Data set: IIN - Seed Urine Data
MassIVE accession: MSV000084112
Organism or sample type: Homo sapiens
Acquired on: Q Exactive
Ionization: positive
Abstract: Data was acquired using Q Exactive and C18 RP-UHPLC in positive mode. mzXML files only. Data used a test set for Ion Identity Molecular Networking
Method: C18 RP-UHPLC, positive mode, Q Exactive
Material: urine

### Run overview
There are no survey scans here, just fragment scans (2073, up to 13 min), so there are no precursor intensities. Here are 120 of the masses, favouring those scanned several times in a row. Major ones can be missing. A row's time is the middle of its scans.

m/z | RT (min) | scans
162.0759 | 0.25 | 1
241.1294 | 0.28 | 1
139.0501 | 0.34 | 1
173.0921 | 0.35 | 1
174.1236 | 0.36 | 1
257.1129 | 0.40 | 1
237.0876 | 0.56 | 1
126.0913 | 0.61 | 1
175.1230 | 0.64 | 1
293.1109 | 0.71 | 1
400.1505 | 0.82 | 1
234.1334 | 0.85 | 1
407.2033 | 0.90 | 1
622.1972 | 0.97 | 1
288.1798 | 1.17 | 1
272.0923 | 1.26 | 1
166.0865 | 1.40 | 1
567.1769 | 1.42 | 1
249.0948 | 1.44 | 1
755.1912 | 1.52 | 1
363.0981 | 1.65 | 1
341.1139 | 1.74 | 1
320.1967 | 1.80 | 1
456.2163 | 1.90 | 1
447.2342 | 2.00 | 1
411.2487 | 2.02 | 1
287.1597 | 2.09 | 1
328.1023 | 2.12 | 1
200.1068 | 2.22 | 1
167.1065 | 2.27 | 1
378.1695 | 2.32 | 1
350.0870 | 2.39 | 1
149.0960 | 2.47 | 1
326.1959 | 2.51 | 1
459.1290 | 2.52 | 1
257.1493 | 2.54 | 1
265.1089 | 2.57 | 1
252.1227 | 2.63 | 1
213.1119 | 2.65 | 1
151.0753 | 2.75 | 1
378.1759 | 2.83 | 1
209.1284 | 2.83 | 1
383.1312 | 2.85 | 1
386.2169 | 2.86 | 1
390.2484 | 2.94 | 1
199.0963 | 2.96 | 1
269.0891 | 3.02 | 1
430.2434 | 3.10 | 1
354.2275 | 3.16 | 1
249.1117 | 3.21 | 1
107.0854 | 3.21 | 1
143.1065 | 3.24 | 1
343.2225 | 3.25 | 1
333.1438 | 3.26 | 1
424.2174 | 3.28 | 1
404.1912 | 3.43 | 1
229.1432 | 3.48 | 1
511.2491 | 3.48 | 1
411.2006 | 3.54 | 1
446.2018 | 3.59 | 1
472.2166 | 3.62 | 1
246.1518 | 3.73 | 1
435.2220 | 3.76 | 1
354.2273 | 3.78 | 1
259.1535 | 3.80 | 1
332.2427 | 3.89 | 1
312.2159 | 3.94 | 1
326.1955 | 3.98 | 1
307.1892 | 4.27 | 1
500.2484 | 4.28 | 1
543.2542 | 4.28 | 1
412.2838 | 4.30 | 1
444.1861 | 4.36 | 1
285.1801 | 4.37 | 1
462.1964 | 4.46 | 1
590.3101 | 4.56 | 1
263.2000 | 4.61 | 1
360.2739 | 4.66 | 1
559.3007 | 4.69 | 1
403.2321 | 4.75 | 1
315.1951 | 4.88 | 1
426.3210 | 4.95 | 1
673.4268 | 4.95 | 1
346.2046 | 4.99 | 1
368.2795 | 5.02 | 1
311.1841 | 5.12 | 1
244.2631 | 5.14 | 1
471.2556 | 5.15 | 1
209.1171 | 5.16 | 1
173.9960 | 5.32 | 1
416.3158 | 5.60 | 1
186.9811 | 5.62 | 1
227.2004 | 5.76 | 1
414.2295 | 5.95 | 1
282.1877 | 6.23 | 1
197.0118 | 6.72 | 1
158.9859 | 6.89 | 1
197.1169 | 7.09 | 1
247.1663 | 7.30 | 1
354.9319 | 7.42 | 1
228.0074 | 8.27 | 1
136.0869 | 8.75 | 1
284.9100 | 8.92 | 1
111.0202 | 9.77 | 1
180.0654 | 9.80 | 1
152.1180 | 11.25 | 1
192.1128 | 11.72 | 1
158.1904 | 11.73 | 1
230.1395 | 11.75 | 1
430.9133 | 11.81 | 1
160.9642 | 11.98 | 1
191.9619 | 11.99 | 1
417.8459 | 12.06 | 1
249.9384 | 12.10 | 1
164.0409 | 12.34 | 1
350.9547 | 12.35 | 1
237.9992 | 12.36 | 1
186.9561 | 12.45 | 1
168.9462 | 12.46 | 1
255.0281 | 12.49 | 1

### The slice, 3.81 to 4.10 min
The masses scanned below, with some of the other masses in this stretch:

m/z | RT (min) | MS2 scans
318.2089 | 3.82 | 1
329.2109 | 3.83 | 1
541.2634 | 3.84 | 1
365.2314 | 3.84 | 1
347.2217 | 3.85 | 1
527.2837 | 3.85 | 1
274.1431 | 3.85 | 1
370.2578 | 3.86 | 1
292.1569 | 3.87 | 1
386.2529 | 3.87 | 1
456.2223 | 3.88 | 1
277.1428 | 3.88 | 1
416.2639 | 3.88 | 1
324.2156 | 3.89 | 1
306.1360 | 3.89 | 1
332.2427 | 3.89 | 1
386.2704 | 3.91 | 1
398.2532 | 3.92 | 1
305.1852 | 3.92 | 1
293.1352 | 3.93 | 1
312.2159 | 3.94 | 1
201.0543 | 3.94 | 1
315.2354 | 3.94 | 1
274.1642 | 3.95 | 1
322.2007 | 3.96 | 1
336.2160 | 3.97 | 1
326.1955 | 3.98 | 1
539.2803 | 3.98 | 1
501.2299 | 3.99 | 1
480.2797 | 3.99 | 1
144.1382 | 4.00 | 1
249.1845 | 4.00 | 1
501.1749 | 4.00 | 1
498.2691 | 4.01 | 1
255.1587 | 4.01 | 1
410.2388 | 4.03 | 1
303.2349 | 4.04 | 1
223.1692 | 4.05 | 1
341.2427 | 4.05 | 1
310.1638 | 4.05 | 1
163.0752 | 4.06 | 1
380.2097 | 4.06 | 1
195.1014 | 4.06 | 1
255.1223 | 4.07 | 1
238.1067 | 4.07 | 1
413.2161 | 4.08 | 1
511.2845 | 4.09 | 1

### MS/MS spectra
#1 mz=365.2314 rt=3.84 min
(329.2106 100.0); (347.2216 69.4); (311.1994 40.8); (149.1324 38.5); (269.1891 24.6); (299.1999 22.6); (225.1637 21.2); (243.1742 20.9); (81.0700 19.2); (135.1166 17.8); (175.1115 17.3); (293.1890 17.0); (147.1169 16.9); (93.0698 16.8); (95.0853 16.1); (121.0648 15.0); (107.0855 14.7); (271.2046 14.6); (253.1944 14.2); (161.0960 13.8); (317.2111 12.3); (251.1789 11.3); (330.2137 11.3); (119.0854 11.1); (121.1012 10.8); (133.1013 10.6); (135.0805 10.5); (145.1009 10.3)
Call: [M+H]+ of C21H32O5; a weak lead is Tetrahydrocortisone, CC12CCC(O)CC1CCC1C2C(=O)CC2(C)C1CCC2(O)C(=O)CO or something close to it. Estimated probability 0.65. Class: Steroids and steroid derivatives.
Candidates for C21H32O5 [M+H]+, with the chance of each: Tetrahydrocortisone, CC12CCC(O)CC1CCC1C2C(=O)CC2(C)C1CCC2(O)C(=O)CO 0.44; 18-Hydroxy-11-dehydrotetrahydrocorticosterone, CC12CCC(O)CC1CCC1C2C(=O)CC2(CO)C(C(=O)CO)CCC12 0.09; CC12C=CC(=O)CC1CCC1C2CCC2(C)C1C(O)CC2(O)C(O)CO 0.04; CC12C(=CC(=O)CC1O)CCC1C2CCC2(C)C1CCC2(O)C(O)CO 0.04; none of these 0.39
Peak assignments: 347.2216 C21H31O4+ (loss of H2O); 329.2106 C21H29O3+ (loss of 2 H2O); 317.2111 C20H29O3+ (loss of CH4O2); 311.1994 C21H27O2+ (loss of 3 H2O); 299.1999 C20H27O2+; 293.1890 C21H25O+; 271.2046 C19H27O+ (loss of C2H6O4); 269.1891 C19H25O+; 253.1944 C19H25+; 251.1789 C19H23+; 243.1742 C17H23O+; 175.1115 C12H15O+; 161.0960 C11H13O+; 149.1324 C11H17+; 147.1169 C11H15+; 145.1009 C11H13+; 135.1166 C10H15+; 135.0805 C9H11O+; 133.1013 C10H13+; 121.1012 C9H13+; 121.0648 C8H9O+; 119.0854 C9H11+; 107.0855 C8H11+; 95.0853 C7H11+; 93.0698 C7H9+; 81.0700 C6H9+

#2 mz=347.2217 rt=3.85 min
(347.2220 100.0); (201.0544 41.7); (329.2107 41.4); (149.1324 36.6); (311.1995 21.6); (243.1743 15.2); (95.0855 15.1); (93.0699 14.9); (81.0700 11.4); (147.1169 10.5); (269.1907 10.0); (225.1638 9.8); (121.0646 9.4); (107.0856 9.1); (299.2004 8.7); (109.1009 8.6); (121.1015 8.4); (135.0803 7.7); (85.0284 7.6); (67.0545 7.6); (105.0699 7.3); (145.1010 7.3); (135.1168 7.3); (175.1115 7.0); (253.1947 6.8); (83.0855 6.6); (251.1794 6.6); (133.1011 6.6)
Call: Appears at about the same time as scan 1, and together they fit one molecule, C21H32O5, as [M+H]+ there and [M+H-H2O]+ here. The ion is then C21H31O4+.
Candidates, with the chance of each: Tetrahydrocortisone, CC12CCC(O)CC1CCC1C2C(=O)CC2(C)C1CCC2(O)C(=O)CO as [M+H-H2O]+ 0.19; CC12CCCC=C1CCC1C2C(=O)CC2(C)C1CCC2(O)C(=O)CO as [M+H]+ 0.09; 21-hydroxy-5beta-pregnane-3,11,20-trione, CC12CC(=O)C3C(CCC4CC(=O)CCC43C)C1CCC2C(=O)CO as [M+H]+ 0.06; none of these 0.66
Peak assignments: 347.2220 C21H31O4+ (precursor); 329.2107 C21H29O3+ (loss of H2O); 311.1995 C21H27O2+ (loss of 2 H2O); 299.2004 C20H27O2+ (loss of CH4O2); 269.1907 C19H25O+ (loss of C2H6O3); 253.1947 C19H25+ (loss of C2H6O4); 251.1794 C19H23+; 243.1743 C17H23O+; 225.1638 C17H21+; 175.1115 C12H15O+; 149.1324 C11H17+; 147.1169 C11H15+; 145.1010 C11H13+; 135.1168 C10H15+; 135.0803 C9H11O+; 133.1011 C10H13+; 121.1015 C9H13+; 121.0646 C8H9O+; 109.1009 C8H13+; 107.0856 C8H11+; 105.0699 C8H9+; 95.0855 C7H11+; 93.0699 C7H9+; 85.0284 C4H5O2+; 83.0855 C6H11+; 81.0700 C6H9+; 67.0545 C5H7+

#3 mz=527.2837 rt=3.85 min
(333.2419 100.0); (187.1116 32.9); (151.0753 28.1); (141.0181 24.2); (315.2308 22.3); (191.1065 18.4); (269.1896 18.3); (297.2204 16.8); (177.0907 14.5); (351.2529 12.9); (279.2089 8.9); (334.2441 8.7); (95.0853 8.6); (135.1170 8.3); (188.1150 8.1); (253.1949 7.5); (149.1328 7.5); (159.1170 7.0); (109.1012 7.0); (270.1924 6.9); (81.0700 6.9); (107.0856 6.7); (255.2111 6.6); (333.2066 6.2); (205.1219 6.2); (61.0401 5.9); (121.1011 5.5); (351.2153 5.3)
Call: Ion C27H43O10+, likely [M+H]+ of C27H42O10; structure open. Estimated probability 0.77. Class: Steroids and steroid derivatives.
Peak assignments: 351.2529 C21H35O4+; 351.2153 C20H31O5+; 333.2419 C21H33O3+; 333.2066 C20H29O4+; 315.2308 C21H31O2+; 297.2204 C21H29O+; 269.1896 C19H25O+; 255.2111 C19H27+; 253.1949 C19H25+; 205.1219 C13H17O2+; 191.1065 C12H15O2+; 187.1116 C13H15O+; 177.0907 C11H13O2+; 159.1170 C12H15+; 151.0753 C9H11O2+; 149.1328 C11H17+; 141.0181 C6H5O4+; 135.1170 C10H15+; 121.1011 C9H13+; 109.1012 C8H13+; 107.0856 C8H11+; 95.0853 C7H11+; 81.0700 C6H9+

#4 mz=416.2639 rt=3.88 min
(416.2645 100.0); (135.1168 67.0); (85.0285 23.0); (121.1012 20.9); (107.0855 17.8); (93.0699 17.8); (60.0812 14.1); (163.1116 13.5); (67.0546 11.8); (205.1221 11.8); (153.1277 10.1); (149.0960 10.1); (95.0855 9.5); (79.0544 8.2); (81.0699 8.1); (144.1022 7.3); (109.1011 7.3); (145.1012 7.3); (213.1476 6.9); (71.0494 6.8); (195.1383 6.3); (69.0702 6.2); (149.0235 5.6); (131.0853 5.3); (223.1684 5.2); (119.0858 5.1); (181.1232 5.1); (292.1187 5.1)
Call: Ion C21H38NO7+, likely [M+H]+ of C21H37NO7; structure open. Estimated probability 0.86.
Peak assignments: 416.2645 C21H38NO7+ (precursor); 223.1684 C14H23O2+; 213.1476 C12H21O3+; 205.1221 C13H17O2+; 195.1383 C12H19O2+; 181.1232 C11H17O2+; 163.1116 C11H15O+; 153.1277 C10H17O+; 149.0960 C10H13O+; 149.0235 C8H5O3+; 145.1012 C11H13+; 144.1022 C7H14NO2+; 135.1168 C10H15+; 131.0853 C10H11+; 121.1012 C9H13+; 119.0858 C9H11+; 109.1011 C8H13+; 107.0855 C8H11+; 95.0855 C7H11+; 93.0699 C7H9+; 85.0285 C4H5O2+; 81.0699 C6H9+; 79.0544 C6H7+; 71.0494 C4H7O+; 69.0702 C5H9+; 67.0546 C5H7+; 60.0812 C3H10N+

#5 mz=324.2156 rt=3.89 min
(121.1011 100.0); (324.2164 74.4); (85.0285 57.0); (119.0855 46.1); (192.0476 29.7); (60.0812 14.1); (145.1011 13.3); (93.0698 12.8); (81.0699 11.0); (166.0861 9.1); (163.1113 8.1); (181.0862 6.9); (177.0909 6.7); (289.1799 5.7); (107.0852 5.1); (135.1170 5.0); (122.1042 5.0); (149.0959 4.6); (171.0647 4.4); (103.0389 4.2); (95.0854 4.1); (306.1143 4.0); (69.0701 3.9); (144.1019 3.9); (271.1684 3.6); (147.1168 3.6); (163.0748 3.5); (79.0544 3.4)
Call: Ion C18H30NO4+, likely [M+H]+ of C18H29NO4; structure open. Estimated probability 0.76.
Peak assignments: 324.2164 C18H30NO4+ (precursor); 289.1799 C18H25O3+ (loss of H2O + NH3); 181.0862 C10H13O3+; 177.0909 C11H13O2+; 171.0647 C8H11O4+; 166.0861 C9H12NO2+; 163.1113 C11H15O+; 149.0959 C10H13O+; 145.1011 C11H13+; 135.1170 C10H15+; 121.1011 C9H13+; 119.0855 C9H11+; 107.0852 C8H11+; 103.0389 C4H7O3+; 95.0854 C7H11+; 93.0698 C7H9+; 85.0285 C4H5O2+; 81.0699 C6H9+; 60.0812 C3H10N+

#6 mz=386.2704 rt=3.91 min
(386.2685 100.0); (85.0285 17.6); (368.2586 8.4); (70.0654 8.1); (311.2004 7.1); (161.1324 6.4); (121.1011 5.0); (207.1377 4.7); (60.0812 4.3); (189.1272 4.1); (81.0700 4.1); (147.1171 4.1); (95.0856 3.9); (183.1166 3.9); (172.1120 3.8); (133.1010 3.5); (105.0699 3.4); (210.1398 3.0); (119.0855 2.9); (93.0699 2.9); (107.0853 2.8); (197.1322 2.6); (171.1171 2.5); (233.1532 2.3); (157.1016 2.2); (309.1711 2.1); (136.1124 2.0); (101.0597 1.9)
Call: Best ion formula, uncertain: C24H36NO3+. Estimated probability 0.78.
Peak assignments: 386.2685 C24H36NO3+ (precursor); 368.2586 C24H34NO2+ (loss of H2O); 311.2004 C21H27O2+ (loss of C3H9NO); 233.1532 C15H21O2+; 210.1398 C16H18+•; 207.1377 C13H19O2+; 197.1322 C15H17+; 189.1272 C13H17O+; 183.1166 C14H15+; 172.1120 C12H14N+; 171.1171 C13H15+; 161.1324 C12H17+; 157.1016 C12H13+; 147.1171 C11H15+; 136.1124 C9H14N+; 133.1010 C10H13+; 121.1011 C9H13+; 119.0855 C9H11+; 107.0853 C8H11+; 105.0699 C8H9+; 101.0597 C5H9O2+; 95.0856 C7H11+; 93.0699 C7H9+; 85.0285 C4H5O2+; 81.0700 C6H9+; 70.0654 C4H8N+; 60.0812 C3H10N+

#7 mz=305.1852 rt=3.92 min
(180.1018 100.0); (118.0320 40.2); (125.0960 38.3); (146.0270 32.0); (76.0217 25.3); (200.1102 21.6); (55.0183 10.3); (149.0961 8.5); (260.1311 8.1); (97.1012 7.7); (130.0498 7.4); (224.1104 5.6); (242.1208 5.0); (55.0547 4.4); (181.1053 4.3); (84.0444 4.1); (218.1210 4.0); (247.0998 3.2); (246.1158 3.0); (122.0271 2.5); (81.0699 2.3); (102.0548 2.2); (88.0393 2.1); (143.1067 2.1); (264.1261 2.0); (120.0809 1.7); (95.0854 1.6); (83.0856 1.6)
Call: Small ions: 149.0961 C10H13O+, 130.0498 C5H8NO3+, 125.0960 C8H13O+, 97.1012 C7H13+, 55.0183 C3H3O+. No formula scored well. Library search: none.

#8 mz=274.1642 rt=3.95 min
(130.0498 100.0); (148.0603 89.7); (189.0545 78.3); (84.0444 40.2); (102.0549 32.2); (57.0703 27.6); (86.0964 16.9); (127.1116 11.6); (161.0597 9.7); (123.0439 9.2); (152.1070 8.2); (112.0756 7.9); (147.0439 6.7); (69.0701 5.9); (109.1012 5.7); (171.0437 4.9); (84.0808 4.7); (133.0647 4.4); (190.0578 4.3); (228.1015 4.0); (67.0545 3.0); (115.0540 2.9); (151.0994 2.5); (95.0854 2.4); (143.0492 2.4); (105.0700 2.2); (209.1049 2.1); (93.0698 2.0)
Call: [M+H]+ of C13H23NO5, probably Glu-C8:0, CCCCCCCC(=O)NC(CCC(=O)O)C(=O)O. Estimated probability 0.80.
Candidates for C13H23NO5 [M+H]+, with the chance of each: Glu-C8:0, CCCCCCCC(=O)NC(CCC(=O)O)C(=O)O 0.80; none of these 0.20
Peak assignments: 161.0597 C10H9O2+; 152.1070 C9H14NO+; 148.0603 C5H10NO4+ (piece *NC(CCC(=O)O)C(=O)O); 147.0439 C9H7O2+; 133.0647 C9H9O+; 130.0498 C5H8NO3+; 127.1116 C8H15O+ (piece *C(=O)CCCCCCC); 123.0439 C7H7O2+; 112.0756 C6H10NO+; 109.1012 C8H13+; 102.0549 C4H8NO2+; 86.0964 C5H12N+; 84.0808 C5H10N+; 84.0444 C4H6NO+; 69.0701 C5H9+; 57.0703 C4H9+ (piece *CCCC)

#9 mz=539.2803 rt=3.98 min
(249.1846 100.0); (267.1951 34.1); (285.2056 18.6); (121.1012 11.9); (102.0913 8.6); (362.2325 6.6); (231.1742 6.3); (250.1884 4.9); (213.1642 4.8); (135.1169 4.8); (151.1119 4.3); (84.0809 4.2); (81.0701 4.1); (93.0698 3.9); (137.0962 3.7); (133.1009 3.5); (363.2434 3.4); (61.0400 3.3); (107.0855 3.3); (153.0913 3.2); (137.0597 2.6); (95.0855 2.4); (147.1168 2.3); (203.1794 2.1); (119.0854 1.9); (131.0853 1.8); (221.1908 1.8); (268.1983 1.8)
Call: Small ions: 121.1012 C9H13+, 102.0913 C5H12NO+. Candidate ion formulas, none certain: C23H43N2O12+ 0.49. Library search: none.

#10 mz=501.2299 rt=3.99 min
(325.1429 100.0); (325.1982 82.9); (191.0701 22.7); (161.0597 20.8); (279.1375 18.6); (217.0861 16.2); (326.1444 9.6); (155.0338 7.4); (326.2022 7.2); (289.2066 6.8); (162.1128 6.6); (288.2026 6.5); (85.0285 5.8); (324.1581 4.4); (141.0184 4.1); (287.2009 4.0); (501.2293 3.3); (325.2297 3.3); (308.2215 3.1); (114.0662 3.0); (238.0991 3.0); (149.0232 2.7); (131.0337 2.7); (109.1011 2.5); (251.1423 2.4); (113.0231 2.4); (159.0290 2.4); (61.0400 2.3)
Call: Precursor loses C6H8O6 to 325.1982. Small ions: 162.1128 C7H16NO3+, 85.0285 C4H5O2+. No formula scored well. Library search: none.

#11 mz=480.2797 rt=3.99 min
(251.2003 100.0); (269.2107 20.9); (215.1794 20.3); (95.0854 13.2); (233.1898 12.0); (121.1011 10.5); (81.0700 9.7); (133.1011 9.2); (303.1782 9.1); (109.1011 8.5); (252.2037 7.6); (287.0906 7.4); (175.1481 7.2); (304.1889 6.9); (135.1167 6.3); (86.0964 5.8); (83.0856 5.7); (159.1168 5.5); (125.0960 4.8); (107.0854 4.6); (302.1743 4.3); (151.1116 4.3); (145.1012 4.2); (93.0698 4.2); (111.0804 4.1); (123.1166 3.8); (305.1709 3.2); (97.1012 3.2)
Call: Best ion formula, uncertain: C22H42NO10+. Estimated probability 0.73.
Peak assignments: 269.2107 C16H29O3+; 251.2003 C16H27O2+; 233.1898 C16H25O+; 215.1794 C16H23+; 175.1481 C13H19+; 159.1168 C12H15+; 151.1116 C10H15O+; 145.1012 C11H13+; 135.1167 C10H15+; 133.1011 C10H13+; 125.0960 C8H13O+; 121.1011 C9H13+; 111.0804 C7H11O+; 109.1011 C8H13+; 107.0854 C8H11+; 95.0854 C7H11+; 93.0698 C7H9+; 83.0856 C6H11+; 81.0700 C6H9+

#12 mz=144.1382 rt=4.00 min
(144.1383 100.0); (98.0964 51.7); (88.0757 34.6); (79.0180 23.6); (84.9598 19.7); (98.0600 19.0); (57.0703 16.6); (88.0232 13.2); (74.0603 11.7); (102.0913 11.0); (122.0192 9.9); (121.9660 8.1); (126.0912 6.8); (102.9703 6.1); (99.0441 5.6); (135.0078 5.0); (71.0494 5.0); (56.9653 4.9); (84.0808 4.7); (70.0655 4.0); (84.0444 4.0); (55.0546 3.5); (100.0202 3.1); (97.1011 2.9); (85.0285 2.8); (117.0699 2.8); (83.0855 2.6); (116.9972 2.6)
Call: Ion C8H18NO+, likely [M+H]+ of C8H17NO; structure open. Estimated probability 0.83.
Candidates for C8H17NO [M+H]+, with the chance of each: Octanamide, CCCCCCCC(N)=O 0.10; none of these 0.90
Peak assignments: 144.1383 C8H18NO+ (precursor); 102.0913 C5H12NO+ (loss of C3H6); 98.0964 C6H12N+ (loss of C2H6O); 97.1011 C7H13+ (loss of CH5NO); 88.0757 C4H10NO+ (loss of C4H8); 84.0808 C5H10N+ (loss of C3H8O); 83.0855 C6H11+ (loss of C2H7NO); 74.0603 C3H8NO+ (loss of C5H10); 71.0494 C4H7O+ (loss of C4H11N); 70.0655 C4H8N+ (loss of C4H10O); 57.0703 C4H9+ (loss of C4H9NO); 55.0546 C4H7+ (loss of C4H11NO)

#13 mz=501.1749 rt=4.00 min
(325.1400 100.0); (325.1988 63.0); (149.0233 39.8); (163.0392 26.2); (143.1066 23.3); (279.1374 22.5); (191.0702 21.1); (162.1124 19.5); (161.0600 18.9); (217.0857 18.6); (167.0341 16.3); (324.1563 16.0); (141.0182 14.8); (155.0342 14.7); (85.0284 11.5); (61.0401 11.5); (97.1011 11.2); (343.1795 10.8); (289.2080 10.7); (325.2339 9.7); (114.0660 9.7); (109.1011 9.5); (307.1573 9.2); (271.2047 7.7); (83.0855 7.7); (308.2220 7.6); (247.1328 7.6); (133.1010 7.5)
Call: Best ion formula, uncertain: C26H29O10+. This scan alone may not settle the call. Estimated probability 0.79.
Peak assignments: 324.1563 C17H24O6+•; 279.1374 C19H19O2+; 247.1328 C15H19O3+; 217.0857 C13H13O3+; 191.0702 C11H11O3+; 167.0341 C8H7O4+; 163.0392 C9H7O3+; 161.0600 C10H9O2+; 155.0342 C7H7O4+; 149.0233 C8H5O3+; 143.1066 C8H15O2+; 141.0182 C6H5O4+; 133.1010 C10H13+; 109.1011 C8H13+; 97.1011 C7H13+; 85.0284 C4H5O2+; 83.0855 C6H11+

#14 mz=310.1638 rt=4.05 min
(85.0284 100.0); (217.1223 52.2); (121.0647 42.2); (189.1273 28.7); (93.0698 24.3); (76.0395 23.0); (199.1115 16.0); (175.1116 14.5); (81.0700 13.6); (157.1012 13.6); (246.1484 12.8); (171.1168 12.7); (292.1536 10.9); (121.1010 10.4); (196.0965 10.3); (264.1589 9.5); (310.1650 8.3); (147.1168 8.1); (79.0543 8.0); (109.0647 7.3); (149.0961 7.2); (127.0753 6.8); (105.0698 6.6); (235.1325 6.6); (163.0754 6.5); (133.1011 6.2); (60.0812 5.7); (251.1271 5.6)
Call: Ion formula C16H24NO5+; adduct and structure open. Estimated probability 0.93.
Peak assignments: 310.1650 C16H24NO5+ (precursor); 292.1536 C16H22NO4+ (loss of H2O); 264.1589 C15H22NO3+ (loss of CH2O2); 251.1271 C14H19O4+ (loss of C2H5NO); 246.1484 C15H20NO2+ (loss of CH2O2 + H2O); 235.1325 C14H19O3+ (loss of C2H5NO2); 217.1223 C14H17O2+ (loss of C2H7NO3); 199.1115 C14H15O+; 196.0965 C10H14NO3+; 189.1273 C13H17O+; 175.1116 C12H15O+; 171.1168 C13H15+; 163.0754 C10H11O2+; 157.1012 C12H13+; 149.0961 C10H13O+; 147.1168 C11H15+; 133.1011 C10H13+; 127.0753 C7H11O2+; 121.1010 C9H13+; 121.0647 C8H9O+; 109.0647 C7H9O+; 105.0698 C8H9+; 93.0698 C7H9+; 85.0284 C4H5O2+; 81.0700 C6H9+; 79.0543 C6H7+; 76.0395 C2H6NO2+; 60.0812 C3H10N+

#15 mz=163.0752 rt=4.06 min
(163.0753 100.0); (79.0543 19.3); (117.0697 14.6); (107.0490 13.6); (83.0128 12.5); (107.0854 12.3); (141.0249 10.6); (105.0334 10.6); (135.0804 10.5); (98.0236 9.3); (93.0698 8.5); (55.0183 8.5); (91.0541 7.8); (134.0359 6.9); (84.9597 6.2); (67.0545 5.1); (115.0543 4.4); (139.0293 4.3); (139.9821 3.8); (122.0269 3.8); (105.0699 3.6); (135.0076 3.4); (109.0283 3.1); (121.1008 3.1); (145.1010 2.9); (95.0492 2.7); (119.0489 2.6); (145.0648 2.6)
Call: Ion formula C10H11O2+; adduct and structure open. Estimated probability 1.00.
Peak assignments: 163.0753 C10H11O2+ (precursor); 145.0648 C10H9O+ (loss of H2O); 135.0804 C9H11O+ (loss of CO); 134.0359 C8H6O2+•; 119.0489 C8H7O+ (loss of C2H4O); 117.0697 C9H9+ (loss of CH2O2); 115.0543 C9H7+ (loss of CH4O2); 109.0283 C6H5O2+ (loss of C4H6); 107.0854 C8H11+ (loss of C2O2); 107.0490 C7H7O+ (loss of C3H4O); 105.0699 C8H9+ (loss of C2H2O2); 105.0334 C7H5O+ (loss of C3H6O); 95.0492 C6H7O+ (loss of C4H4O); 93.0698 C7H9+ (loss of C3H2O2); 91.0541 C7H7+ (loss of C3H4O2); 83.0128 C4H3O2+ (loss of C6H8); 79.0543 C6H7+ (loss of C4H4O2); 67.0545 C5H7+ (loss of C5H4O2); 55.0183 C3H3O+

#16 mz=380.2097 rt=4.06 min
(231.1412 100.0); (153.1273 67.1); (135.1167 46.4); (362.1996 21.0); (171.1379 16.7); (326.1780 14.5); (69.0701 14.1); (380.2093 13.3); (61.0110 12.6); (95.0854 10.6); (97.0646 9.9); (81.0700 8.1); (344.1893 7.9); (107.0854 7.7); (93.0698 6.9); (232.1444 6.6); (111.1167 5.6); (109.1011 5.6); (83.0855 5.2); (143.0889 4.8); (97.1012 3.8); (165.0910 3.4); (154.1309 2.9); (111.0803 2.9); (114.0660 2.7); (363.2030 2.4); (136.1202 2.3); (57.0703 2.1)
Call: Best ion formula, uncertain: C17H34NO6S+. Estimated probability 0.58.
Peak assignments: 380.2093 C17H34NO6S+ (precursor); 362.1996 C17H32NO5S+ (loss of H2O); 344.1893 C17H30NO4S+ (loss of 2 H2O); 326.1780 C17H28NO3S+ (loss of 3 H2O); 231.1412 C12H23O2S+; 171.1379 C10H19O2+; 153.1273 C10H17O+; 143.0889 C8H15S+; 135.1167 C10H15+; 111.1167 C8H15+; 109.1011 C8H13+; 107.0854 C8H11+; 97.0646 C6H9O+; 95.0854 C7H11+; 93.0698 C7H9+; 83.0855 C6H11+; 81.0700 C6H9+; 69.0701 C5H9+; 61.0110 C2H5S+

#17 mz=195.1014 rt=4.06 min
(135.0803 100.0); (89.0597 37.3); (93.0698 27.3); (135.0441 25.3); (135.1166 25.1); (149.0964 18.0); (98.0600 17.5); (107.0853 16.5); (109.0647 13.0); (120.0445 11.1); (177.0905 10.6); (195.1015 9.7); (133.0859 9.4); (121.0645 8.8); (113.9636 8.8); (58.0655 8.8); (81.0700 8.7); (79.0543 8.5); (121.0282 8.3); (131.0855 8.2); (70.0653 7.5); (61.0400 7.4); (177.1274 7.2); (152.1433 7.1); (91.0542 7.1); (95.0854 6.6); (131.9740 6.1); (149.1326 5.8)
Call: Ion formula C11H15O3+; adduct and structure open. Estimated probability 0.92.
Peak assignments: 195.1015 C11H15O3+ (precursor); 177.0905 C11H13O2+ (loss of H2O); 149.0964 C10H13O+ (loss of CH2O2); 135.0803 C9H11O+ (loss of C2H4O2); 135.0441 C8H7O2+ (loss of C3H8O); 131.0855 C10H11+ (loss of CH2O2 + H2O); 121.0645 C8H9O+ (loss of C3H6O2); 121.0282 C7H5O2+ (loss of C4H10O); 109.0647 C7H9O+ (loss of C4H6O2); 107.0853 C8H11+ (loss of C3H4O3); 95.0854 C7H11+; 93.0698 C7H9+; 91.0542 C7H7+; 81.0700 C6H9+; 79.0543 C6H7+

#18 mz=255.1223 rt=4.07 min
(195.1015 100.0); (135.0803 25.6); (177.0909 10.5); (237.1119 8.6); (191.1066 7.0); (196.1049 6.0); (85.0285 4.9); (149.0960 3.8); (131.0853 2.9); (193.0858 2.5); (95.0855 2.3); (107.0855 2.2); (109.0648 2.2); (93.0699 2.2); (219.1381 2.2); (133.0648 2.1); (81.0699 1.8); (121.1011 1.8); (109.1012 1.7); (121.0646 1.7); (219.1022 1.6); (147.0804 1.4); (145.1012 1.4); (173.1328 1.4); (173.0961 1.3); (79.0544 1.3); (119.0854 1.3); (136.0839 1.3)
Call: [M+H]+ of C13H18O5; a weak lead is 3,4-dimethyl-5-carboxyethyl-2-furanbutanoic acid, Cc1c(CCCC(=O)O)oc(CCC(=O)O)c1C or something close to it. Estimated probability 0.51.
Candidates for C13H18O5 [M+H]+, with the chance of each: 3,4-dimethyl-5-carboxyethyl-2-furanbutanoic acid, Cc1c(CCCC(=O)O)oc(CCC(=O)O)c1C 0.28; 4-methyl-5-carboxyethyl-2-furanpentanoic acid, Cc1cc(CCCCC(=O)O)oc1CCC(=O)O 0.19; none of these 0.53
Peak assignments: 237.1119 C13H17O4+ (loss of H2O); 195.1015 C11H15O3+ (loss of C2H4O2); 191.1066 C12H15O2+ (loss of CH2O2 + H2O); 177.0909 C11H13O2+ (loss of C2H6O3); 135.0803 C9H11O+; 85.0285 C4H5O2+

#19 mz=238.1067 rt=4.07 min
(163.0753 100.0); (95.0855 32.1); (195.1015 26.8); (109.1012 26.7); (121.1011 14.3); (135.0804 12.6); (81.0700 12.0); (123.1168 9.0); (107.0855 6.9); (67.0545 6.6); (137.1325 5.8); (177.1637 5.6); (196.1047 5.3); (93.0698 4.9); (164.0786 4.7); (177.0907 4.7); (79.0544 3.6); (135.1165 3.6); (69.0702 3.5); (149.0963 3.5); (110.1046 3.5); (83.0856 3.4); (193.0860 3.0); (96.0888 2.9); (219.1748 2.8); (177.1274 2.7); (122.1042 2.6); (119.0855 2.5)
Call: Ion formula C12H16NO4+; adduct and structure open. Estimated probability 1.00.
Peak assignments: 195.1015 C11H15O3+ (loss of HNCO); 177.0907 C11H13O2+ (loss of CH3NO2); 163.0753 C10H11O2+ (loss of C2H5NO2); 135.0804 C9H11O+; 123.1168 C9H15+; 121.1011 C9H13+; 109.1012 C8H13+; 107.0855 C8H11+; 95.0855 C7H11+; 93.0698 C7H9+; 81.0700 C6H9+; 67.0545 C5H7+

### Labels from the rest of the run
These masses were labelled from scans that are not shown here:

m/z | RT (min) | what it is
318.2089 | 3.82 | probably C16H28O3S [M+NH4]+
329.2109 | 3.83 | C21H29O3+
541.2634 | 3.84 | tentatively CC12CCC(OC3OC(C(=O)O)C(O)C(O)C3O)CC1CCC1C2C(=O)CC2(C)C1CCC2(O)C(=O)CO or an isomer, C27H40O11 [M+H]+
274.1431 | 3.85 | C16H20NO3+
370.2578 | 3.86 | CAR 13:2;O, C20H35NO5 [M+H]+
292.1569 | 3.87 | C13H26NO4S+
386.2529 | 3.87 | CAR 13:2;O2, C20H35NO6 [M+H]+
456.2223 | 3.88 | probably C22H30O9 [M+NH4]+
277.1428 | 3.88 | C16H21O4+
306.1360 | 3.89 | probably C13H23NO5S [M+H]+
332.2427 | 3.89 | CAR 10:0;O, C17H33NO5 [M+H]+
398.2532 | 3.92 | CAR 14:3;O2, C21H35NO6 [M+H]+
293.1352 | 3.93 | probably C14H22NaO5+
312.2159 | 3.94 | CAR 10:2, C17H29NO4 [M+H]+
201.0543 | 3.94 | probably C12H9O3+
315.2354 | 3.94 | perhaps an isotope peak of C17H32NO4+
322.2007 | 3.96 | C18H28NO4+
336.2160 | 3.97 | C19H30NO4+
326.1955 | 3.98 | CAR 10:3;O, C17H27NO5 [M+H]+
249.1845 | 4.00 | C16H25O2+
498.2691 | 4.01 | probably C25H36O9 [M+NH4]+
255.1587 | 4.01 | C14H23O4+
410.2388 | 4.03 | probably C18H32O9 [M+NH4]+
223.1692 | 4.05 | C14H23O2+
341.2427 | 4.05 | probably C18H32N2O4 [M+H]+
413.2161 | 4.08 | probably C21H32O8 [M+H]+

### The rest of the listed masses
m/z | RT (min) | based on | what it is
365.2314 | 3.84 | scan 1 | tentatively Tetrahydrocortisone or an isomer, C21H32O5 [M+H]+
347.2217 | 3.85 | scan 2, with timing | probably [M+H-H2O]+ of the molecule that gives 365.2314 (tentatively Tetrahydrocortisone or an isomer)
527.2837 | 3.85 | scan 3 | probably C27H42O10 [M+H]+
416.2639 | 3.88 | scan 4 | probably C21H37NO7 [M+H]+
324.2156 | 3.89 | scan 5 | probably C18H29NO4 [M+H]+
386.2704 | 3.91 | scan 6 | tentatively C24H36NO3+
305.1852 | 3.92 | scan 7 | unknown
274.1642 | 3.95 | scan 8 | likely Glu-C8:0, C13H23NO5 [M+H]+
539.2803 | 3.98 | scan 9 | unknown
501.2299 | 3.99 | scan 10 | unknown
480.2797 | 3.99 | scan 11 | tentatively C22H42NO10+
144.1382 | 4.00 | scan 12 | probably C8H17NO [M+H]+
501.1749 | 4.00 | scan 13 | tentatively C26H29O10+
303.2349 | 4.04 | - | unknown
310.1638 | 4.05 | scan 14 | C16H24NO5+
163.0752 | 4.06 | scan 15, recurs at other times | C10H11O2+ (perhaps background, or a peak's tail)
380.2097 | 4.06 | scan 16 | tentatively C17H34NO6S+
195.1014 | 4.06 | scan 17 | C11H15O3+
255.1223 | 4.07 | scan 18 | tentatively 3,4-dimethyl-5-carboxyethyl-2-furanbutanoic acid or an isomer, C13H18O5 [M+H]+
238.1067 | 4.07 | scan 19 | C12H16NO4+
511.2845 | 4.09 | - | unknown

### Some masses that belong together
- At 3.84 min, 2 masses probably come from one molecule, tentatively Tetrahydrocortisone or an isomer (C21H32O5): 365.2314 [M+H]+ and 347.2217 [M+H-H2O]+.